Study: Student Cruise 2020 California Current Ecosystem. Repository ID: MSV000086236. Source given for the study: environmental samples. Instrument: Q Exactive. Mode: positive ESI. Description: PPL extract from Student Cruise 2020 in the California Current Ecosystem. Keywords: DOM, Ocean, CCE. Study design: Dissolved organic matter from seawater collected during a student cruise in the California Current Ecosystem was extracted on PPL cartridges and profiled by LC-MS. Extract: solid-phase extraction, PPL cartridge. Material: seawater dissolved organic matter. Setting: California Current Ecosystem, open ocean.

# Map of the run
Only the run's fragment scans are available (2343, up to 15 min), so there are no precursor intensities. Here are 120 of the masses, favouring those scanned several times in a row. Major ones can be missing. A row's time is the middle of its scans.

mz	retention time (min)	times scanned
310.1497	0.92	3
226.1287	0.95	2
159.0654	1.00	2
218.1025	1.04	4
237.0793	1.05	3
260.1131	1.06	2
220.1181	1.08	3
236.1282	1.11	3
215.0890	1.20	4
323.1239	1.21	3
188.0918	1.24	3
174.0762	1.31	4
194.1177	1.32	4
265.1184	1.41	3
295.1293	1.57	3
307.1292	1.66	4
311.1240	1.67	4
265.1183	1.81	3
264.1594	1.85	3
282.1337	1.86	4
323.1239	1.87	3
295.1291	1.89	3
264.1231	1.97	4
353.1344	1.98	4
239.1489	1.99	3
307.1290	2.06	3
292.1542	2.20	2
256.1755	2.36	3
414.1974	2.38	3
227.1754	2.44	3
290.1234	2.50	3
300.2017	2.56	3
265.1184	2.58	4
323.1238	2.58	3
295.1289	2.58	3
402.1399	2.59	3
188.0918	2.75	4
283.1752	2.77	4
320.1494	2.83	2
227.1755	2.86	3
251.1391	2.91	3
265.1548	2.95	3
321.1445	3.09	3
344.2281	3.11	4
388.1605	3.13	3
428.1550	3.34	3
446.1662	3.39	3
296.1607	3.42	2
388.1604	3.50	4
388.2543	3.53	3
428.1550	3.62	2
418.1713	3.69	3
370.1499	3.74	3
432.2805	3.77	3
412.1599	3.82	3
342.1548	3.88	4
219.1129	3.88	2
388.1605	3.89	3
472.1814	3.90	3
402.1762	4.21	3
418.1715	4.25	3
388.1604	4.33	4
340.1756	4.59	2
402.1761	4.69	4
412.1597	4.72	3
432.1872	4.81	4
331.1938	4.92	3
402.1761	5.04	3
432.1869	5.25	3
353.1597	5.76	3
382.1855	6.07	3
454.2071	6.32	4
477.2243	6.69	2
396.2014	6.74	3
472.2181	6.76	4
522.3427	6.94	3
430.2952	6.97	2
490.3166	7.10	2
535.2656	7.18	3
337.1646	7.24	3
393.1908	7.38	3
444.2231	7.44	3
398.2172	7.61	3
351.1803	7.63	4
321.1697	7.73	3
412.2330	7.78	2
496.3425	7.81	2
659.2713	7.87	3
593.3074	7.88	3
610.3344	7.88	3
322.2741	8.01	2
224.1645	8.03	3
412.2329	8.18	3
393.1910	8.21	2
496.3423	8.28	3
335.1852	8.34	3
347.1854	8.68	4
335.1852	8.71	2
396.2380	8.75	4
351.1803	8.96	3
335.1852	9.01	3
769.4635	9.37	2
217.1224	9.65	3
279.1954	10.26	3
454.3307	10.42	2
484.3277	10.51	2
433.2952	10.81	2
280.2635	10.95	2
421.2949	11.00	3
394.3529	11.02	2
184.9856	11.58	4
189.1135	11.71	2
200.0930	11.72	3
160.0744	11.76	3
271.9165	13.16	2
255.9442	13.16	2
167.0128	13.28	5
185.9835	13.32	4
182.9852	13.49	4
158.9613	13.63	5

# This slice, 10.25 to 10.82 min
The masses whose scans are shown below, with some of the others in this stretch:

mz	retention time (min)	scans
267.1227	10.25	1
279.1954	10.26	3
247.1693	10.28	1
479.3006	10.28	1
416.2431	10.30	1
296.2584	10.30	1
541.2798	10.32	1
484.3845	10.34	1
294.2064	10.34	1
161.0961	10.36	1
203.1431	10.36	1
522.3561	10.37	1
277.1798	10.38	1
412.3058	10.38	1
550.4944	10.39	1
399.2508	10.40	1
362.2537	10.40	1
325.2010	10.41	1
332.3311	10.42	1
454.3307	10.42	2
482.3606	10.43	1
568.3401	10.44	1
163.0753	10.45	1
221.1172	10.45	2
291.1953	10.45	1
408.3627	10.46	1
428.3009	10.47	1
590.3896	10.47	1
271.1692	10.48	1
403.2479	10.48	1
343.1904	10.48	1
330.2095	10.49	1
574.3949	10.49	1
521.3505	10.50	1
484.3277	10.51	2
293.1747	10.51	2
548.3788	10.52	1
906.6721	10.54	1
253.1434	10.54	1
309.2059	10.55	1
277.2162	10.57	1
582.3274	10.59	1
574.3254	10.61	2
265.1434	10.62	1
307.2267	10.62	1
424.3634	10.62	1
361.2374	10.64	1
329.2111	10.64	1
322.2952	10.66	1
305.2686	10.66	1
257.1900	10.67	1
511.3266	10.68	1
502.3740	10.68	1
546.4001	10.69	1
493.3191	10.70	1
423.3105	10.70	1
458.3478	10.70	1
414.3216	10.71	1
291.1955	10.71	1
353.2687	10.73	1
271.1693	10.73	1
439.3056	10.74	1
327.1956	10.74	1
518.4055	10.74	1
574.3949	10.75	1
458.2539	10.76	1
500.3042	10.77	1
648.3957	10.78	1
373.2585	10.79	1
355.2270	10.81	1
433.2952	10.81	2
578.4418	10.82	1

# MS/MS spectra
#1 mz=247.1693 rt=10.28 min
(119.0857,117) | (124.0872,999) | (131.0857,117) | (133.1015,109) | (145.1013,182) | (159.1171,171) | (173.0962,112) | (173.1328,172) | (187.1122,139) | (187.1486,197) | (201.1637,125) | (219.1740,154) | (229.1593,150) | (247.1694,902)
Ion formula C16H23O2+; adduct and structure open. (p = 0.99).
Annotated peaks: 247.1694 = C16H23O2+ precursor | 229.1593 = C16H21O+ | 201.1637 = C15H21+ | 187.1486 = C14H19+ | 187.1122 = C13H15O+ | 173.1328 = C13H17+ | 173.0962 = C12H13O+ | 159.1171 = C12H15+ | 131.0857 = C10H11+ | 119.0857 = C9H11+

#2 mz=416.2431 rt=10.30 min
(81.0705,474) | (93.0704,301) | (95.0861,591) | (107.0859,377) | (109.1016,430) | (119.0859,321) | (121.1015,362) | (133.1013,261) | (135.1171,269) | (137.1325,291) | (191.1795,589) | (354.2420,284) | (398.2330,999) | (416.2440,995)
Ion formula C24H34NO5+; adduct and structure open. (p = 0.99).
Annotated peaks: 416.2440 = C24H34NO5+ precursor | 191.1795 = C14H23+ | 137.1325 = C10H17+ | 135.1171 = C10H15+ | 121.1015 = C9H13+ | 119.0859 = C9H11+ | 109.1016 = C8H13+ | 107.0859 = C8H11+ | 95.0861 = C7H11+ | 93.0704 = C7H9+ | 81.0705 = C6H9+

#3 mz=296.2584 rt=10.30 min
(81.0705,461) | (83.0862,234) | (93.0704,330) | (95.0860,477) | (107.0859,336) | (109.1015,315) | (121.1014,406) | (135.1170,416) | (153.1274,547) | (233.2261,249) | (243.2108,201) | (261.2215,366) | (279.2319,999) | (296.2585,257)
Ion formula C18H34NO2+; adduct and structure open. (p = 1.00).
Annotated peaks: 296.2585 = C18H34NO2+ precursor | 261.2215 = C18H29O+ | 243.2108 = C18H27+ | 153.1274 = C10H17O+ | 135.1170 = C10H15+ | 121.1014 = C9H13+ | 109.1015 = C8H13+ | 107.0859 = C8H11+ | 95.0860 = C7H11+ | 93.0704 = C7H9+ | 83.0862 = C6H11+ | 81.0705 = C6H9+

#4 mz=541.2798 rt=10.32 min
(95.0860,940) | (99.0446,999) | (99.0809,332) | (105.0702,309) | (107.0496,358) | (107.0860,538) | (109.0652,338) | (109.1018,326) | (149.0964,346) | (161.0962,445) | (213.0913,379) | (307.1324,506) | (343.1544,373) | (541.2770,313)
Ion formula C31H41O8+; adduct and structure open. (p = 0.99).
Annotated peaks: 541.2770 = C31H41O8+ precursor | 343.1544 = C20H23O5+ | 213.0913 = C14H13O2+ | 161.0962 = C11H13O+ | 149.0964 = C10H13O+ | 109.1018 = C8H13+ | 109.0652 = C7H9O+ | 107.0860 = C8H11+ | 107.0496 = C7H7O+ | 105.0702 = C8H9+ | 99.0809 = C6H11O+ | 99.0446 = C5H7O2+ | 95.0860 = C7H11+

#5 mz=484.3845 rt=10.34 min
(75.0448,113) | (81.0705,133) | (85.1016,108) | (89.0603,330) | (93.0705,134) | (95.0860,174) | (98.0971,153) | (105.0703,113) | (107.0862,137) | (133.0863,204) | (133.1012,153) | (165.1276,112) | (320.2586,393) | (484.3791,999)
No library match. Formula: undetermined. By mass alone: 165.1276 C11H17O+, 107.0862 C8H11+, 105.0703 C8H9+, 98.0971 C6H12N+, 95.0860 C7H11+, 93.0705 C7H9+, 89.0603 C4H9O2+, 85.1016 C6H13+, 81.0705 C6H9+, 75.0448 C3H7O2+.

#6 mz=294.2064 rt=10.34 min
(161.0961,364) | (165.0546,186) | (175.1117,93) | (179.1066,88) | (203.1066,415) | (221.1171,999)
Ion formula C17H28NO3+; adduct and structure open.

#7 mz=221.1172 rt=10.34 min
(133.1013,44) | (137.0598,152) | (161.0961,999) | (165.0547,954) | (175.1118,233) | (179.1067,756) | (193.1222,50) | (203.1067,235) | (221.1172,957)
Ion C13H17O3+, likely [M+H]+ of C13H16O3; structure open. (p = 0.82).
Annotated peaks: 221.1172 = C13H17O3+ precursor | 203.1067 = C13H15O2+ | 193.1222 = C12H17O2+ | 179.1067 = C11H15O2+ | 175.1118 = C12H15O+ | 165.0547 = C9H9O3+ | 161.0961 = C11H13O+ | 137.0598 = C8H9O2+
Ranked candidates for C13H16O3 [M+H]+: 0.29 CC(=O)C=CC12OC1(C)C=CC(=O)C2(C)C | 0.05 7-tert-butyl-1-oxaspiro[4.5]deca-6,9-diene-2,8-dione, CC(C)(C)C1=CC2(C=CC1=O)CCC(=O)O2 | 0.66 other

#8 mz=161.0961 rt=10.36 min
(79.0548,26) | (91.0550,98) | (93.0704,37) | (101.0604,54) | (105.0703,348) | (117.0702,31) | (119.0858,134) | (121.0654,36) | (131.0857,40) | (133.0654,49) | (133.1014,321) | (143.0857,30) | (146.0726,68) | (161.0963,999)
Ion formula C11H13O+; adduct and structure open. (p = 1.00).
Annotated peaks: 161.0963 = C11H13O+ precursor | 146.0726 = C10H10O+• | 143.0857 = C11H11+ | 133.0654 = C9H9O+ | 131.0857 = C10H11+ | 121.0654 = C8H9O+ | 119.0858 = C9H11+ | 117.0702 = C9H9+ | 105.0703 = C8H9+ | 93.0704 = C7H9+ | 91.0550 = C7H7+ | 79.0548 = C6H7+

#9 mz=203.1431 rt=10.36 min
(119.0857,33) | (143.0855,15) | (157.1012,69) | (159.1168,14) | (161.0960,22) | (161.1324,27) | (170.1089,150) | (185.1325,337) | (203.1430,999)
Ion C14H19O+, likely [M+H]+ of C14H18O; structure open. (p = 0.72).
Annotated peaks: 203.1430 = C14H19O+ precursor | 185.1325 = C14H17+ | 170.1089 = C13H14+• | 161.1324 = C12H17+ | 161.0960 = C11H13O+ | 159.1168 = C12H15+ | 157.1012 = C12H13+ | 143.0855 = C11H11+ | 119.0857 = C9H11+

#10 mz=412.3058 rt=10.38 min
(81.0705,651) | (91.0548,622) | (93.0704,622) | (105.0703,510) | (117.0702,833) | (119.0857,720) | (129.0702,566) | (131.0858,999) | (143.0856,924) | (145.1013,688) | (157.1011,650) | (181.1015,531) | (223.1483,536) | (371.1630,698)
Ion C23H42NO5+, likely [M+NH4]+ of C23H38O5; structure open. (p = 0.90).
Annotated peaks: 223.1483 = C17H19+ | 181.1015 = C14H13+ | 157.1011 = C12H13+ | 143.0856 = C11H11+ | 131.0858 = C10H11+ | 129.0702 = C10H9+ | 119.0857 = C9H11+ | 117.0702 = C9H9+ | 105.0703 = C8H9+ | 93.0704 = C7H9+ | 91.0548 = C7H7+ | 81.0705 = C6H9+

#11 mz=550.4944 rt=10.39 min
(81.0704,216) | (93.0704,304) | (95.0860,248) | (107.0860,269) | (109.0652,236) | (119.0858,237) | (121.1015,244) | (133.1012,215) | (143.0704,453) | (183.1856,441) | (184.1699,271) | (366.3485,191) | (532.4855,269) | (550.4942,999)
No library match. Formula: undetermined. Neutral losses: H2O to 532.4855. By mass alone: 143.0704 C7H11O3+, 121.1015 C9H13+, 119.0858 C9H11+, 109.0652 C7H9O+, 107.0860 C8H11+, 95.0860 C7H11+, 93.0704 C7H9+, 81.0704 C6H9+.

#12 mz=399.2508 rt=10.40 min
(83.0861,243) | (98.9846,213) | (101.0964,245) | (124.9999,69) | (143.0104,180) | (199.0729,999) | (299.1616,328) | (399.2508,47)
Ion formula C18H40O7P+; adduct and structure open. (p = 1.00).
Annotated peaks: 399.2508 = C18H40O7P+ precursor | 199.0729 = C6H16O5P+ | 143.0104 = C2H8O5P+ | 124.9999 = C2H6O4P+ | 101.0964 = C6H13O+ | 98.9846 = H4O4P+ | 83.0861 = C6H11+

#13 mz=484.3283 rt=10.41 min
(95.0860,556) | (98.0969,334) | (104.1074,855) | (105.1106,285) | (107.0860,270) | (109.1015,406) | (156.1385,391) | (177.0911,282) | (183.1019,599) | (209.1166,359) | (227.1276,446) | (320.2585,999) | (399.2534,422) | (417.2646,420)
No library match. Formula: undetermined. By mass alone: 156.1385 C9H18NO+, 109.1015 C8H13+, 107.0860 C8H11+, 104.1074 C5H14NO+, 98.0969 C6H12N+, 95.0860 C7H11+.

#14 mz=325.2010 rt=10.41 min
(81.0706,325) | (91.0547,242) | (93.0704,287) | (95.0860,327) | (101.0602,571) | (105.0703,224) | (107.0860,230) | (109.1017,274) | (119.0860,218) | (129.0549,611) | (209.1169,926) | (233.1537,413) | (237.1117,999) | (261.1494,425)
Tentative composition C18H29O5+. (p = 0.55).
Annotated peaks: 261.1494 = C16H21O3+ | 233.1537 = C15H21O2+ | 129.0549 = C6H9O3+ | 119.0860 = C9H11+ | 109.1017 = C8H13+ | 107.0860 = C8H11+ | 105.0703 = C8H9+ | 101.0602 = C5H9O2+ | 95.0860 = C7H11+ | 93.0704 = C7H9+ | 91.0547 = C7H7+ | 81.0706 = C6H9+

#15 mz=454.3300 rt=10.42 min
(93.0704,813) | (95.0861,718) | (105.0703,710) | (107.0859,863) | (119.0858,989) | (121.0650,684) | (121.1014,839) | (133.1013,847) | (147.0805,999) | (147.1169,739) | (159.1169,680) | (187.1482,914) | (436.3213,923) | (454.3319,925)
Ion formula C29H44NO3+; adduct and structure open. (p = 0.99).
Annotated peaks: 454.3319 = C29H44NO3+ precursor | 187.1482 = C14H19+ | 159.1169 = C12H15+ | 147.1169 = C11H15+ | 147.0805 = C10H11O+ | 121.1014 = C9H13+ | 121.0650 = C8H9O+ | 119.0858 = C9H11+ | 107.0859 = C8H11+ | 105.0703 = C8H9+ | 95.0861 = C7H11+ | 93.0704 = C7H9+

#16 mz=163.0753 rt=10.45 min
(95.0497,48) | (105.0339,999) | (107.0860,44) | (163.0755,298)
Ion formula C10H11O2+; adduct and structure open. (p = 1.00).
Annotated peaks: 163.0755 = C10H11O2+ precursor | 107.0860 = C8H11+ | 105.0339 = C7H5O+ | 95.0497 = C6H7O+

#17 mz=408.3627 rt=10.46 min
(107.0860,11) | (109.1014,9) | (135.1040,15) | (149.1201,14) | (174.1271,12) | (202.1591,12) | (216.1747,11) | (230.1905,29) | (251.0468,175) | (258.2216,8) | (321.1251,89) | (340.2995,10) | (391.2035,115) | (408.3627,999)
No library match. Formula: undetermined. By mass alone: 109.1014 C8H13+, 107.0860 C8H11+.

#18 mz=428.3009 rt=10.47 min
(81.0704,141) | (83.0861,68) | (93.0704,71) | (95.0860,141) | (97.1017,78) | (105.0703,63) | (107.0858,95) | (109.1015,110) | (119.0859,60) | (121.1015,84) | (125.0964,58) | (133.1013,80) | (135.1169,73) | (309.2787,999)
Ion C23H42NO6+, likely [M+NH4]+ of C23H38O6; structure open.

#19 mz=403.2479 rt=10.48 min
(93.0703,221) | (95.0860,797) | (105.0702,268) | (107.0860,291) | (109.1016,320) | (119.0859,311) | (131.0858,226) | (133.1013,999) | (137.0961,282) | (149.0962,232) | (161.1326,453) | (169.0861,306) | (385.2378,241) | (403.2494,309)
Ion formula C24H35O5+; adduct and structure open. (p = 1.00).
Annotated peaks: 403.2494 = C24H35O5+ precursor | 385.2378 = C24H33O4+ | 169.0861 = C9H13O3+ | 161.1326 = C12H17+ | 149.0962 = C10H13O+ | 137.0961 = C9H13O+ | 131.0858 = C10H11+ | 119.0859 = C9H11+ | 109.1016 = C8H13+ | 107.0860 = C8H11+ | 105.0702 = C8H9+ | 95.0860 = C7H11+ | 93.0703 = C7H9+

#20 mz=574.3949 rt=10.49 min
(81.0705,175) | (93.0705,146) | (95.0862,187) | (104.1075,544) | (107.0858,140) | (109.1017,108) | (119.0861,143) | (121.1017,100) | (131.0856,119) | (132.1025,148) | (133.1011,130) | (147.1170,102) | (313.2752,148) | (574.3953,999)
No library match. Candidate ion formulas, none certain: C30H56NO9+ 0.82. Assuming C30H56NO9+: fragments: 313.2752 C19H37O3+, 147.1170 C11H15+, 131.0856 C10H11+, 121.1017 C9H13+, 119.0861 C9H11+, 109.1017 C8H13+, 107.0858 C8H11+, 95.0862 C7H11+, 93.0705 C7H9+, 81.0705 C6H9+.

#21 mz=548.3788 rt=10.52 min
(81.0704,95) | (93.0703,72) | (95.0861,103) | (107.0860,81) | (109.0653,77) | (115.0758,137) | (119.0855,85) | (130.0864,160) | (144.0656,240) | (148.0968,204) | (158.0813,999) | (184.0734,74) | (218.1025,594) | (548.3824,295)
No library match. Formula: undetermined. By mass alone: 144.0656 C6H10NO3+, 130.0864 C6H12NO2+, 115.0758 C6H11O2+, 109.0653 C7H9O+, 107.0860 C8H11+, 95.0861 C7H11+, 93.0703 C7H9+, 81.0704 C6H9+.

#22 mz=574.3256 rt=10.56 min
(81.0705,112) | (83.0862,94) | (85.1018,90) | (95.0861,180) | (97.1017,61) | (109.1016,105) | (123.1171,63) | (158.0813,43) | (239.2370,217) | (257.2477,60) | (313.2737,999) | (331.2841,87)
Ion formula C25H52NO11S+; adduct and structure open.

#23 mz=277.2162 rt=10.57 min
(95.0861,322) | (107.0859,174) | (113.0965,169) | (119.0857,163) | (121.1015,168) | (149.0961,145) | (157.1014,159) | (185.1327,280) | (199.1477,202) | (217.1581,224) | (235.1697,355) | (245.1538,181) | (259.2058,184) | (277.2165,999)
Ion formula C18H29O2+; adduct and structure open. (p = 0.99).
Annotated peaks: 277.2165 = C18H29O2+ precursor | 259.2058 = C18H27O+ | 235.1697 = C15H23O2+ | 149.0961 = C10H13O+ | 121.1015 = C9H13+ | 119.0857 = C9H11+ | 113.0965 = C7H13O+ | 107.0859 = C8H11+ | 95.0861 = C7H11+

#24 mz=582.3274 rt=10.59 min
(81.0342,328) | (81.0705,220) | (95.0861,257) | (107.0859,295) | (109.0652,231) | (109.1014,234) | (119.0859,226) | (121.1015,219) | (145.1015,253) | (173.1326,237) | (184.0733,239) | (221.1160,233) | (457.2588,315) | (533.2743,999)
Ion C30H48NO10+, likely [M+NH4]+ of C30H44O10; structure open. (p = 0.95).
Annotated peaks: 173.1326 = C13H17+ | 121.1015 = C9H13+ | 119.0859 = C9H11+ | 109.1014 = C8H13+ | 109.0652 = C7H9O+ | 107.0859 = C8H11+ | 95.0861 = C7H11+ | 81.0705 = C6H9+ | 81.0342 = C5H5O+

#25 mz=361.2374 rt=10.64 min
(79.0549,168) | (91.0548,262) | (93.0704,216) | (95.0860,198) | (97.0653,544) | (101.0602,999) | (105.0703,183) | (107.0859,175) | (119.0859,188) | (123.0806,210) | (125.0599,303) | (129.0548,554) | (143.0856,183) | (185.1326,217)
Ion formula C22H33O4+; adduct and structure open. (p = 1.00).
Annotated peaks: 185.1326 = C14H17+ | 143.0856 = C11H11+ | 129.0548 = C6H9O3+ | 125.0599 = C7H9O2+ | 123.0806 = C8H11O+ | 119.0859 = C9H11+ | 107.0859 = C8H11+ | 105.0703 = C8H9+ | 101.0602 = C5H9O2+ | 97.0653 = C6H9O+ | 95.0860 = C7H11+ | 93.0704 = C7H9+ | 91.0548 = C7H7+ | 79.0549 = C6H7+

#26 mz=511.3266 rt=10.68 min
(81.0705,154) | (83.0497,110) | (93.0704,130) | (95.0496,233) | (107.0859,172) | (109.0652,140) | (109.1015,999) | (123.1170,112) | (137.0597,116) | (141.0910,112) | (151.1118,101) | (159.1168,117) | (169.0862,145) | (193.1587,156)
Ion C28H47O8+, likely [M+H]+ of C28H46O8; structure open. (p = 0.93).
Annotated peaks: 193.1587 = C13H21O+ | 169.0862 = C9H13O3+ | 159.1168 = C12H15+ | 151.1118 = C10H15O+ | 141.0910 = C8H13O2+ | 137.0597 = C8H9O2+ | 123.1170 = C9H15+ | 109.1015 = C8H13+ | 109.0652 = C7H9O+ | 107.0859 = C8H11+ | 95.0496 = C6H7O+ | 93.0704 = C7H9+ | 83.0497 = C5H7O+ | 81.0705 = C6H9+

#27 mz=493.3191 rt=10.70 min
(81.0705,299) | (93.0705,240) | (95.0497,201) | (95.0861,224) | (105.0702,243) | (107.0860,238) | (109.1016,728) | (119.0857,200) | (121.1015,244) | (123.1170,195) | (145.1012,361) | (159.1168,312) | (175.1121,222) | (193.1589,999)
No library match. Formula: undetermined. By mass alone: 123.1170 C9H15+, 121.1015 C9H13+, 119.0857 C9H11+, 109.1016 C8H13+, 107.0860 C8H11+, 105.0702 C8H9+, 95.0861 C7H11+, 95.0497 C6H7O+, 93.0705 C7H9+, 81.0705 C6H9+.

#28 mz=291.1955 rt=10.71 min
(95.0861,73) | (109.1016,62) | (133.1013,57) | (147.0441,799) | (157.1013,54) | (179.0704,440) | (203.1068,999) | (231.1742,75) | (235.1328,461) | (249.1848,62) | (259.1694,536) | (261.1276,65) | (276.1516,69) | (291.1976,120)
Tentatively COC(=O)C=Cc1cc(C(C)(C)C)c(O)c(C(C)(C)C)c1 or a related isomer (C18H26O3, [M+H]+). (p = 0.51).
Annotated peaks: 291.1976 = C18H27O3+ precursor | 259.1694 = C17H23O2+ | 203.1068 = C13H15O2+ | 179.0704 = C10H11O3+ | 157.1013 = C12H13+ | 147.0441 = C9H7O2+ | 109.1016 = C8H13+ | 95.0861 = C7H11+
Ranked candidates for C18H26O3 [M+H]+: 0.27 COC(=O)C=Cc1cc(C(C)(C)C)c(O)c(C(C)(C)C)c1 | 0.03 COC(=O)C=Cc1cc(C(C)(C)C)cc(C(C)(C)C)c1O | 0.70 other

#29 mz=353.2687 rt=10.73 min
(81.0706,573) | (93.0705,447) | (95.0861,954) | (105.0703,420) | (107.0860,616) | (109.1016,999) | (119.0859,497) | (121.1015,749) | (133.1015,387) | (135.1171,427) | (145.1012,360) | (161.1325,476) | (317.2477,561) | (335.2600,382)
Ion C21H37O4+, likely [M+H]+ of C21H36O4; structure open. (p = 0.89).
Annotated peaks: 335.2600 = C21H35O3+ | 161.1325 = C12H17+ | 135.1171 = C10H15+ | 121.1015 = C9H13+ | 119.0859 = C9H11+ | 109.1016 = C8H13+ | 107.0860 = C8H11+ | 105.0703 = C8H9+ | 95.0861 = C7H11+ | 93.0705 = C7H9+ | 81.0706 = C6H9+

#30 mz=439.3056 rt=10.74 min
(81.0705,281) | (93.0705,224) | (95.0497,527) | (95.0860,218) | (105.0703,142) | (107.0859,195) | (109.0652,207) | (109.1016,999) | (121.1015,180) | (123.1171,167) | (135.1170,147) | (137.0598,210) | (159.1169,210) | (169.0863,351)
Ion C25H43O6+, likely [M+H]+ of C25H42O6; structure open. (p = 0.94).
Annotated peaks: 169.0863 = C9H13O3+ | 159.1169 = C12H15+ | 137.0598 = C8H9O2+ | 135.1170 = C10H15+ | 123.1171 = C9H15+ | 121.1015 = C9H13+ | 109.1016 = C8H13+ | 109.0652 = C7H9O+ | 107.0859 = C8H11+ | 105.0703 = C8H9+ | 95.0860 = C7H11+ | 95.0497 = C6H7O+ | 93.0705 = C7H9+ | 81.0705 = C6H9+

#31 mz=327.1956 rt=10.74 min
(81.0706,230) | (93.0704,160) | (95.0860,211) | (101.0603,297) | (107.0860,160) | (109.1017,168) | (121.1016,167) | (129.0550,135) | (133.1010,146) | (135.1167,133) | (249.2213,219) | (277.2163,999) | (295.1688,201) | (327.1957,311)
Tentative composition C21H27O3+. (p = 0.72).
Annotated peaks: 327.1957 = C21H27O3+ precursor | 135.1167 = C10H15+ | 129.0550 = C6H9O3+ | 121.1016 = C9H13+ | 109.1017 = C8H13+ | 107.0860 = C8H11+ | 101.0603 = C5H9O2+ | 95.0860 = C7H11+ | 93.0704 = C7H9+ | 81.0706 = C6H9+

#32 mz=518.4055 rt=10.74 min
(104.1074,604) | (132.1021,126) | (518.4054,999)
Ion formula C28H56NO7+; adduct and structure open. (p = 0.98).
Annotated peaks: 518.4054 = C28H56NO7+ precursor | 132.1021 = C6H14NO2+ | 104.1074 = C5H14NO+

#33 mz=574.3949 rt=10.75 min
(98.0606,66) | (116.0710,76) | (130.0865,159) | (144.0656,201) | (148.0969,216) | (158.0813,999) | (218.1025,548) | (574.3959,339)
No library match. Formula: undetermined. By mass alone: 144.0656 C6H10NO3+, 130.0865 C6H12NO2+, 116.0710 C5H10NO2+, 98.0606 C5H8NO+.

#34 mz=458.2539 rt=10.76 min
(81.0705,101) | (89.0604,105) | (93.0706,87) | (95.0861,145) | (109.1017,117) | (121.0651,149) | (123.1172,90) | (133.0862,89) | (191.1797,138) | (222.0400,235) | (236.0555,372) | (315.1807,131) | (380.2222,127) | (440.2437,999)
Ion formula C26H36NO6+; adduct and structure open. (p = 0.99).
Annotated peaks: 440.2437 = C26H34NO5+ | 315.1807 = C16H27O6+ | 236.0555 = C11H10NO5+ | 222.0400 = C10H8NO5+ | 191.1797 = C14H23+ | 123.1172 = C9H15+ | 121.0651 = C8H9O+ | 109.1017 = C8H13+ | 95.0861 = C7H11+ | 93.0706 = C7H9+ | 81.0705 = C6H9+

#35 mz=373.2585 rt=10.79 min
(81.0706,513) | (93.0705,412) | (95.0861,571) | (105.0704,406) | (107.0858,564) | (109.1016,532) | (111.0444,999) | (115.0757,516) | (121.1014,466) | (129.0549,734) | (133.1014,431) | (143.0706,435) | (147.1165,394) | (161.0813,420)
Tentative composition C20H37O6+. (p = 0.51).
Annotated peaks: 161.0813 = C7H13O4+ | 147.1165 = C11H15+ | 143.0706 = C7H11O3+ | 129.0549 = C6H9O3+ | 121.1014 = C9H13+ | 115.0757 = C6H11O2+ | 111.0444 = C6H7O2+ | 109.1016 = C8H13+ | 107.0858 = C8H11+ | 105.0704 = C8H9+ | 95.0861 = C7H11+ | 93.0705 = C7H9+ | 81.0706 = C6H9+

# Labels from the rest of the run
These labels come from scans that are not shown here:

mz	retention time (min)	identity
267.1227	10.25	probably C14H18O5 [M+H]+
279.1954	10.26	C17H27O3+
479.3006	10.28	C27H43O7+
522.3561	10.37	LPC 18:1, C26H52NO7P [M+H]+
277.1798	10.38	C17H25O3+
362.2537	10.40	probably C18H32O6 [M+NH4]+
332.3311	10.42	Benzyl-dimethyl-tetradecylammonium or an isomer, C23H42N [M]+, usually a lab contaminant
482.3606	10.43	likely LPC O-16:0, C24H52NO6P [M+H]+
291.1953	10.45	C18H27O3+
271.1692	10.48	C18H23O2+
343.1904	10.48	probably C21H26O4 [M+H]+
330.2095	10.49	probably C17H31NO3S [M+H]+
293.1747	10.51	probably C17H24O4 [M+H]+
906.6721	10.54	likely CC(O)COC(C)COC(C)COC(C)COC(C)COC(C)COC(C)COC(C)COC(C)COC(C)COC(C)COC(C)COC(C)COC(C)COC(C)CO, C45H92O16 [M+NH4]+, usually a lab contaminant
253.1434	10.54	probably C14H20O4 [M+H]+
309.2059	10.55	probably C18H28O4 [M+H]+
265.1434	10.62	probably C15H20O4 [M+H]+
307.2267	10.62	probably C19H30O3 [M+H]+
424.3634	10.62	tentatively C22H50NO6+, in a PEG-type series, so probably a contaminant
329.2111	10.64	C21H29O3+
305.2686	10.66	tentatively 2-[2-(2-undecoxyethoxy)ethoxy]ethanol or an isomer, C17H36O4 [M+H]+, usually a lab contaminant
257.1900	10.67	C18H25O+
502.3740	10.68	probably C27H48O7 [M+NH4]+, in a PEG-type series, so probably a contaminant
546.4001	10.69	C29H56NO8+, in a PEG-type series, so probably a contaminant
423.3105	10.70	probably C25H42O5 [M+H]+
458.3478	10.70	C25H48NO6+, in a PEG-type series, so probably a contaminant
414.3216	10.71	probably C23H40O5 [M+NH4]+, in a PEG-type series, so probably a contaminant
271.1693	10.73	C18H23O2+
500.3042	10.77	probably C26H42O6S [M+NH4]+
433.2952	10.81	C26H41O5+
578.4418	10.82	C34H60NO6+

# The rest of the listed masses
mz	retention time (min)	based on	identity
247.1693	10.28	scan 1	C16H23O2+
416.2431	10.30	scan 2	C24H34NO5+
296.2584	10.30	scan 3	C18H34NO2+
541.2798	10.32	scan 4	C31H41O8+
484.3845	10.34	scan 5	unassigned
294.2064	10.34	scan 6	probably C17H28NO3+
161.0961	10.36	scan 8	C11H13O+
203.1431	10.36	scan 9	probably C14H18O [M+H]+
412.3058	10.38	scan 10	probably C23H38O5 [M+NH4]+
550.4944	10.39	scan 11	unassigned
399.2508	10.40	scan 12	C18H40O7P+
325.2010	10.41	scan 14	tentatively C18H29O5+
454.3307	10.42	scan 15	C29H44NO3+
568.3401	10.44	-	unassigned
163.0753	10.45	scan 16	C10H11O2+
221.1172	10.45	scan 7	probably C13H16O3 [M+H]+
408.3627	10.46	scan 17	unassigned
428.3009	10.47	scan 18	probably C23H38O6 [M+NH4]+
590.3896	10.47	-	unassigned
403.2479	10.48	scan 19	C24H35O5+
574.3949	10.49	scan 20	unassigned
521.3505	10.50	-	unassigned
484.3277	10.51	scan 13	unassigned
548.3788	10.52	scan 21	unassigned
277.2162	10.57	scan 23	C18H29O2+
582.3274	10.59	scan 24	probably C30H44O10 [M+NH4]+
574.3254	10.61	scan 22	probably C25H52NO11S+
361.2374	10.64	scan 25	C22H33O4+
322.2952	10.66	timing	probably [M+NH4]+ of the molecule that gives 305.2686 (tentatively 2-[2-(2-undecoxyethoxy)ethoxy]ethanol or an isomer), usually a lab contaminant
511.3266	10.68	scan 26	probably C28H46O8 [M+H]+
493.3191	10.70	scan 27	unassigned
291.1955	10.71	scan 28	tentatively COC(=O)C=Cc1cc(C(C)(C)C)c(O)c(C(C)(C)C)c1 or an isomer, C18H26O3 [M+H]+, usually a lab contaminant
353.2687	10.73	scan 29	probably C21H36O4 [M+H]+
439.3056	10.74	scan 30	probably C25H42O6 [M+H]+
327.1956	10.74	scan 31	tentatively C21H27O3+
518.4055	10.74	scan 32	C28H56NO7+
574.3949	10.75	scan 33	unassigned
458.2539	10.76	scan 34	C26H36NO6+
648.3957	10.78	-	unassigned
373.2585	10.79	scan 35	tentatively C20H37O6+
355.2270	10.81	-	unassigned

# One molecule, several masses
- At 10.66 min, 2 masses probably come from one molecule, tentatively 2-[2-(2-undecoxyethoxy)ethoxy]ethanol or an isomer (C17H36O4), usually a lab contaminant: 305.2686 [M+H]+ and 322.2952 [M+NH4]+.